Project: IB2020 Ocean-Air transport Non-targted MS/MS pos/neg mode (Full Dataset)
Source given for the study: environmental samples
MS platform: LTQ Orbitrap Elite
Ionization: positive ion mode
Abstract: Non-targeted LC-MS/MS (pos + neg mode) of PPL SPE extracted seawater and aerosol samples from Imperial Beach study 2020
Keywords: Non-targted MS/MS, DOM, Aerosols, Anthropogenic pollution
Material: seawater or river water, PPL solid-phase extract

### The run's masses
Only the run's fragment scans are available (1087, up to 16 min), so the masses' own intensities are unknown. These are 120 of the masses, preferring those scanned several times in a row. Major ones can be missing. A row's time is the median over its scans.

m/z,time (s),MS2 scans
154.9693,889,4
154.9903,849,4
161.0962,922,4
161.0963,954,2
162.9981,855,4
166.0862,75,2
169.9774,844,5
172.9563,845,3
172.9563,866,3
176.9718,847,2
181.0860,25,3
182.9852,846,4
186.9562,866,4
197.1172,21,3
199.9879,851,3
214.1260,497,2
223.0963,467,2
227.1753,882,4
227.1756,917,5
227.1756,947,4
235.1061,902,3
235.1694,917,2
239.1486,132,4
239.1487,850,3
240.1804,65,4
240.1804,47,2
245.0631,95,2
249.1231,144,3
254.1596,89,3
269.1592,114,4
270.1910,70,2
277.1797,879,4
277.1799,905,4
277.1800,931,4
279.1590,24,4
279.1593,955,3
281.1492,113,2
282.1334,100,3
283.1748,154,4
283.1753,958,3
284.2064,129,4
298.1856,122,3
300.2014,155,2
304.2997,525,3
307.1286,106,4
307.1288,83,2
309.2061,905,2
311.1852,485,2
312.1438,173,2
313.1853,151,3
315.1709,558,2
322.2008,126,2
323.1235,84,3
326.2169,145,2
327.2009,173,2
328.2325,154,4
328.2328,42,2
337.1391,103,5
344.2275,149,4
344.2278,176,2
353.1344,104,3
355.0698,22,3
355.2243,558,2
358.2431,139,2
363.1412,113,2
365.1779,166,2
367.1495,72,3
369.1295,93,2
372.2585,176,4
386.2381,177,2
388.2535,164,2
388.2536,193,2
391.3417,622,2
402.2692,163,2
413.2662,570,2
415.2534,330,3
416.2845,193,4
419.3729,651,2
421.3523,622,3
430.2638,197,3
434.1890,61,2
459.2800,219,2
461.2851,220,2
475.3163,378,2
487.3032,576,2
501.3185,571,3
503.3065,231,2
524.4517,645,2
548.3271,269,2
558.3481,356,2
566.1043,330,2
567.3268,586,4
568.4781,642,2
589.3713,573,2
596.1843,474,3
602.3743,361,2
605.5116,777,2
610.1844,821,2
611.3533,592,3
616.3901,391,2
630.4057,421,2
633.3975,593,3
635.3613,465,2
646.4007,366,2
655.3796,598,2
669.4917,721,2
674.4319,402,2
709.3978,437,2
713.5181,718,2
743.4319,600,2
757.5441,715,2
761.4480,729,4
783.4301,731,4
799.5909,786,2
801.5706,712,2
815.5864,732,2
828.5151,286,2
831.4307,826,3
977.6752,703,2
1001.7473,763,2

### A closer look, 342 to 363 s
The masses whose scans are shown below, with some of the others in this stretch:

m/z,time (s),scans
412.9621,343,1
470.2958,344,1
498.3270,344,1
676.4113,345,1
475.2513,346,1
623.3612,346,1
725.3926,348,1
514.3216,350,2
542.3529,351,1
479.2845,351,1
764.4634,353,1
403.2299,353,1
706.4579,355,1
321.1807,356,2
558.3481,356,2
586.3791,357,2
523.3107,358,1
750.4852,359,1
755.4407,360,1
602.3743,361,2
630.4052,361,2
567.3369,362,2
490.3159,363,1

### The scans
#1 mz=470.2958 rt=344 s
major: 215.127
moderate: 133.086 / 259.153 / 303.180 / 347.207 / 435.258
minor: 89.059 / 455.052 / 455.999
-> Tentative composition C21H44NO10+. This ion alone may not settle the call.
Annotated peaks: 215.127 C11H19O4+ | 435.258 C21H39O9+

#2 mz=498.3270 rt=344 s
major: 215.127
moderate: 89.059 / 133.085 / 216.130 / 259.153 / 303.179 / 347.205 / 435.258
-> Ion C23H48NO10+, likely [M+NH4]+ of C23H44O10; structure open.
Annotated peaks: 89.059 C4H9O2+ | 215.127 C11H19O4+ | 259.153 C13H23O5+ | 435.258 C21H39O9+

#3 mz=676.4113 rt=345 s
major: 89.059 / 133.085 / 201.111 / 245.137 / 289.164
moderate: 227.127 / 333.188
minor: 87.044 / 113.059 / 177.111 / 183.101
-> Ion C30H62NO15+, likely [M+NH4]+ of C30H58O15; structure open.
Chance of each structure for C30H58O15 [M+NH4]+: O=C(O)CCCCCCC(=O)OCCOCCOCCOCCOCCOCCOCCOCCOCCOCCOCCO (in silico) (7%) | O=C(CCCCCCC(=O)OCCOCCOCCOCCOCCOCCO)OCCOCCOCCOCCOCCO (in silico) (4%) | none of these (89%)
Annotated peaks: 89.059 C4H9O2+ | 201.111 C10H17O4+ | 227.127 C12H19O4+ | 245.137 C12H21O5+ | 289.164 C14H25O6+ | 333.188 C16H29O7+

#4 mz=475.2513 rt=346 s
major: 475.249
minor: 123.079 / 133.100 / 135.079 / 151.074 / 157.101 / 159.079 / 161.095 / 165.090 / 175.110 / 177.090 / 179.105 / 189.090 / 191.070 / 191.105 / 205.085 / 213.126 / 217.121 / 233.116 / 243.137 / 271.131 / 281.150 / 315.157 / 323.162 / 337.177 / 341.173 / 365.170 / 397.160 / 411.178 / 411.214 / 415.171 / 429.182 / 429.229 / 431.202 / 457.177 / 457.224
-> Ion C21H40NaO10+, likely [M+Na]+ of C21H40O10; structure open. This ion alone may not settle the call.
Annotated peaks: 123.079 C8H11O+ | 135.079 C9H11O+ | 151.074 C9H11O2+ | 157.101 C12H13+ | 159.079 C11H11O+ | 161.095 C11H13O+ | 165.090 C10H13O2+ | 175.110 C12H15O+ | 177.090 C11H13O2+ | 179.105 C11H15O2+ | 189.090 C12H13O2+ | 191.070 C11H11O3+ | 191.105 C12H15O2+ | 205.085 C12H13O3+ | 213.126 C15H17O+ | 217.121 C14H17O2+ | 233.116 C14H17O3+ | 243.137 C16H19O2+ | 475.249 C21H40NaO10+ (precursor)

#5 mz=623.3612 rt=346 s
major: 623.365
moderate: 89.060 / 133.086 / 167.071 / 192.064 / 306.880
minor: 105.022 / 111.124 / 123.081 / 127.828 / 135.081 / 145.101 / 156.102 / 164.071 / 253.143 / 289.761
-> Small ions: 156.102 C8H14NO2+, 145.101 C11H13+, 89.060 C4H9O2+. Possible markers: 89.060 (polyethylene glycol unit).

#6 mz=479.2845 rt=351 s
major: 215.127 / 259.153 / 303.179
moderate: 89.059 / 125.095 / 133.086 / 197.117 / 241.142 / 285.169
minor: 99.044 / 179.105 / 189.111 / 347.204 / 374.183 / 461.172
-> Ion C23H43O10+, likely [M+H]+ of C23H42O10; structure open.
Chance of each structure for C23H42O10 [M+H]+: O=C1CCCCCCCC(=O)OCCOCCOCCOCCOCCOCCOCCO1 (in silico) (22%) | none of these (78%)
Annotated peaks: 89.059 C4H9O2+ | 125.095 C8H13O+ | 197.117 C11H17O3+ | 215.127 C11H19O4+ | 241.142 C13H21O4+ | 259.153 C13H23O5+ | 285.169 C15H25O5+ | 303.179 C15H27O6+

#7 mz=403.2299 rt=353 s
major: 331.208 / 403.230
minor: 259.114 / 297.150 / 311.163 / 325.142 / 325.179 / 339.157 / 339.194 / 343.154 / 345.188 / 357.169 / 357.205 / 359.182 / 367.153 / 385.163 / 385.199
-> The ion is C18H36NaO8+. A better scan would help confirm this.
Annotated peaks: 259.114 C10H20NaO6+ | 331.208 C15H32NaO6+ | 403.230 C18H36NaO8+ (precursor)

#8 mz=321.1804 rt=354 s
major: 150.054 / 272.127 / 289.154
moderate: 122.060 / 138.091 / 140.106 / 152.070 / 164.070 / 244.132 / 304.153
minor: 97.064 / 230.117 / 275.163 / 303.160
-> The ion is C17H25N2O4+.
Annotated peaks: 97.064 C6H9O+ | 122.060 C7H8NO+ | 138.091 C8H12NO+ | 140.106 C8H14NO+ | 150.054 C8H8NO2+ | 152.070 C8H10NO2+ | 164.070 C9H10NO2+ | 230.117 C14H16NO2+ | 244.132 C15H18NO2+ | 272.127 C16H18NO3+ | 289.154 C16H21N2O3+ | 304.153 C17H22NO4+

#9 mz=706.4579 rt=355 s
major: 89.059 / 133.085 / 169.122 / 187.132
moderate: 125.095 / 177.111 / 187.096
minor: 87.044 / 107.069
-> Ion C32H68NO15+, likely [M+NH4]+ of C32H64O15; structure open. Likely class: Fatty Acyls.
Chance of each structure for C32H64O15 [M+NH4]+: O=C(CCCCCCCO)OCCOCCOCCOCCOCCOCCOCCOCCOCCOCCOCCOCCO (in silico) (19%) | none of these (81%)
Annotated peaks: 87.044 C4H7O2+ | 89.059 C4H9O2+ | 125.095 C8H13O+ | 169.122 C10H17O2+ | 177.111 C8H17O4+ | 187.096 C9H15O4+ | 187.132 C10H19O3+

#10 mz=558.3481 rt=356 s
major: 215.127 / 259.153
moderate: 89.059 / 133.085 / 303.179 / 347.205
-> Ion C25H52NO12+, likely [M+NH4]+ of C25H48O12; structure open.
Chance of each structure for C25H48O12 [M+NH4]+: O=C(O)CCCCCCCC(=O)OCCOCCOCCOCCOCCOCCOCCOCCO (in silico) (13%) | O=C(CCCCCCCC(=O)OCCOCCOCCOCCO)OCCOCCOCCOCCO (in silico) (9%) | none of these (78%)
Annotated peaks: 89.059 C4H9O2+ | 215.127 C11H19O4+ | 259.153 C13H23O5+ | 303.179 C15H27O6+

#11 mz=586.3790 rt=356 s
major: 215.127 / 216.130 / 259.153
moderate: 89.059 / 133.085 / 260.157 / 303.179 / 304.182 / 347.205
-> Ion C27H56NO12+, likely [M+NH4]+ of C27H52O12; structure open.
Annotated peaks: 89.059 C4H9O2+ | 215.127 C11H19O4+ | 259.153 C13H23O5+ | 303.179 C15H27O6+

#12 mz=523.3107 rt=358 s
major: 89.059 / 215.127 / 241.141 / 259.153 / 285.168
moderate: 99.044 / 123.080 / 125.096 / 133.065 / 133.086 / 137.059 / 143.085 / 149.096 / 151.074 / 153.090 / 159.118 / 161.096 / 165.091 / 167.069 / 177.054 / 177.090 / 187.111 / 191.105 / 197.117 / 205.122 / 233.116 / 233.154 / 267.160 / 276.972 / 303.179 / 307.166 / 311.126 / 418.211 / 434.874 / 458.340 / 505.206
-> Tentative composition C25H47O11+. This ion alone may not settle the call.
Annotated peaks: 89.059 C4H9O2+ | 99.044 C5H7O2+ | 123.080 C8H11O+ | 125.096 C8H13O+ | 133.065 C9H9O+ | 137.059 C8H9O2+ | 143.085 C11H11+ | 149.096 C10H13O+ | 151.074 C9H11O2+ | 153.090 C9H13O2+ | 161.096 C11H13O+ | 165.091 C10H13O2+ | 167.069 C9H11O3+ | 177.054 C10H9O3+ | 177.090 C11H13O2+ | 187.111 C13H15O+ | 191.105 C12H15O2+ | 197.117 C11H17O3+ | 205.122 C13H17O2+ | 215.127 C11H19O4+ | 233.116 C14H17O3+ | 259.153 C13H23O5+ | 285.168 C15H25O5+ | 303.179 C15H27O6+

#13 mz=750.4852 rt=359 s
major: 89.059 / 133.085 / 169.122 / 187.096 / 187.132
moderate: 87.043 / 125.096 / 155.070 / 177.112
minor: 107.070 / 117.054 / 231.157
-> Tentative composition C34H72NO16+.
Chance of each structure for C34H68O16 [M+NH4]+: O=C(CCCCCCCO)OCCOCCOCCOCCOCCOCCOCCOCCOCCOCCOCCOCCOCCO (in silico) (15%) | none of these (85%)
Annotated peaks: 87.043 C4H7O2+ | 89.059 C4H9O2+ | 125.096 C8H13O+ | 155.070 C8H11O3+ | 169.122 C10H17O2+ | 177.112 C8H17O4+ | 187.096 C9H15O4+ | 187.132 C10H19O3+

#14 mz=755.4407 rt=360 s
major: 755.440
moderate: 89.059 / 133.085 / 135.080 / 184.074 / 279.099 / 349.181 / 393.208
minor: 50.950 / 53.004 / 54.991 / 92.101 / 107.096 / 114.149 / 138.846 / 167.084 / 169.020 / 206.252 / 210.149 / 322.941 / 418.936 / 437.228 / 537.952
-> Small ions: 135.080 C9H11O+, 89.059 C4H9O2+. Possible markers: 89.059 (polyethylene glycol unit).

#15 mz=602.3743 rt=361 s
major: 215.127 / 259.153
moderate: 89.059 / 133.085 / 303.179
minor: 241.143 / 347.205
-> Ion C27H56NO13+, likely [M+NH4]+ of C27H52O13; structure open.
Chance of each structure for C27H52O13 [M+NH4]+: O=C(O)CCCCCCCC(=O)OCCOCCOCCOCCOCCOCCOCCOCCOCCO (in silico) (15%) | O=C(CCCCCCCC(=O)OCCOCCOCCOCCOCCO)OCCOCCOCCOCCO (in silico) (7%) | none of these (78%)
Annotated peaks: 89.059 C4H9O2+ | 215.127 C11H19O4+ | 259.153 C13H23O5+ | 303.179 C15H27O6+

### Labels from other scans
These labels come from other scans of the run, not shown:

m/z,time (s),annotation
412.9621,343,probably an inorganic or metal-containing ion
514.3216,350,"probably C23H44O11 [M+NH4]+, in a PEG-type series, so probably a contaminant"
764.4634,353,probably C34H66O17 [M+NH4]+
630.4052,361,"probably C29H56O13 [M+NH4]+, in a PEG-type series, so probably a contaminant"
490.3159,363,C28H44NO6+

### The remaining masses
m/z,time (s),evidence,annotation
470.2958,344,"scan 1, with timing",probably [M+NH4]+ of the molecule that gives 475.2513 (C21H40O10)
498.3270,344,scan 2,"probably C23H44O10 [M+NH4]+, in a PEG-type series, so probably a contaminant"
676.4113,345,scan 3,"probably C30H58O15 [M+NH4]+, in a PEG-type series, so probably a contaminant"
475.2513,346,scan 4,probably C21H40O10 [M+Na]+
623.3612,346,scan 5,no label
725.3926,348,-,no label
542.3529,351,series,"probably a PEG-type polymer or detergent, one of a series 44.026 Da apart in neutral mass"
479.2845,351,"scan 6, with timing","probably [M+H-H2O]+ of the molecule that gives 514.3216 (C23H44O11), in a PEG-type series, so probably a contaminant"
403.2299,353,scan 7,probably C18H36NaO8+
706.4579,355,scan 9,probably C32H64O15 [M+NH4]+
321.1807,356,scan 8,C17H25N2O4+
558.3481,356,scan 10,"probably C25H48O12 [M+NH4]+, in a PEG-type series, so probably a contaminant"
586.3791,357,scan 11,"probably C27H52O12 [M+NH4]+, in a PEG-type series, so probably a contaminant"
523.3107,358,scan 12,tentatively C25H47O11+
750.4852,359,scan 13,tentatively C34H72NO16+
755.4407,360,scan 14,no label
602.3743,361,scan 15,"probably C27H52O13 [M+NH4]+, in a PEG-type series, so probably a contaminant"
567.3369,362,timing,"probably [M+H-H2O]+ of the molecule that gives 602.3743 (C27H52O13), in a PEG-type series, so probably a contaminant"

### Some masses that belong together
- At 346 s, 2 masses probably come from one molecule, C21H40O10: 475.2513 [M+Na]+ and 470.2958 [M+NH4]+.
- At 350 s, 2 masses probably come from one molecule, C23H44O11, in a PEG-type series, so probably a contaminant: 514.3216 [M+NH4]+ and 479.2845 [M+H-H2O]+.
- At 361 s, 2 masses probably come from one molecule, C27H52O13, in a PEG-type series, so probably a contaminant: 602.3743 [M+NH4]+ and 567.3369 [M+H-H2O]+.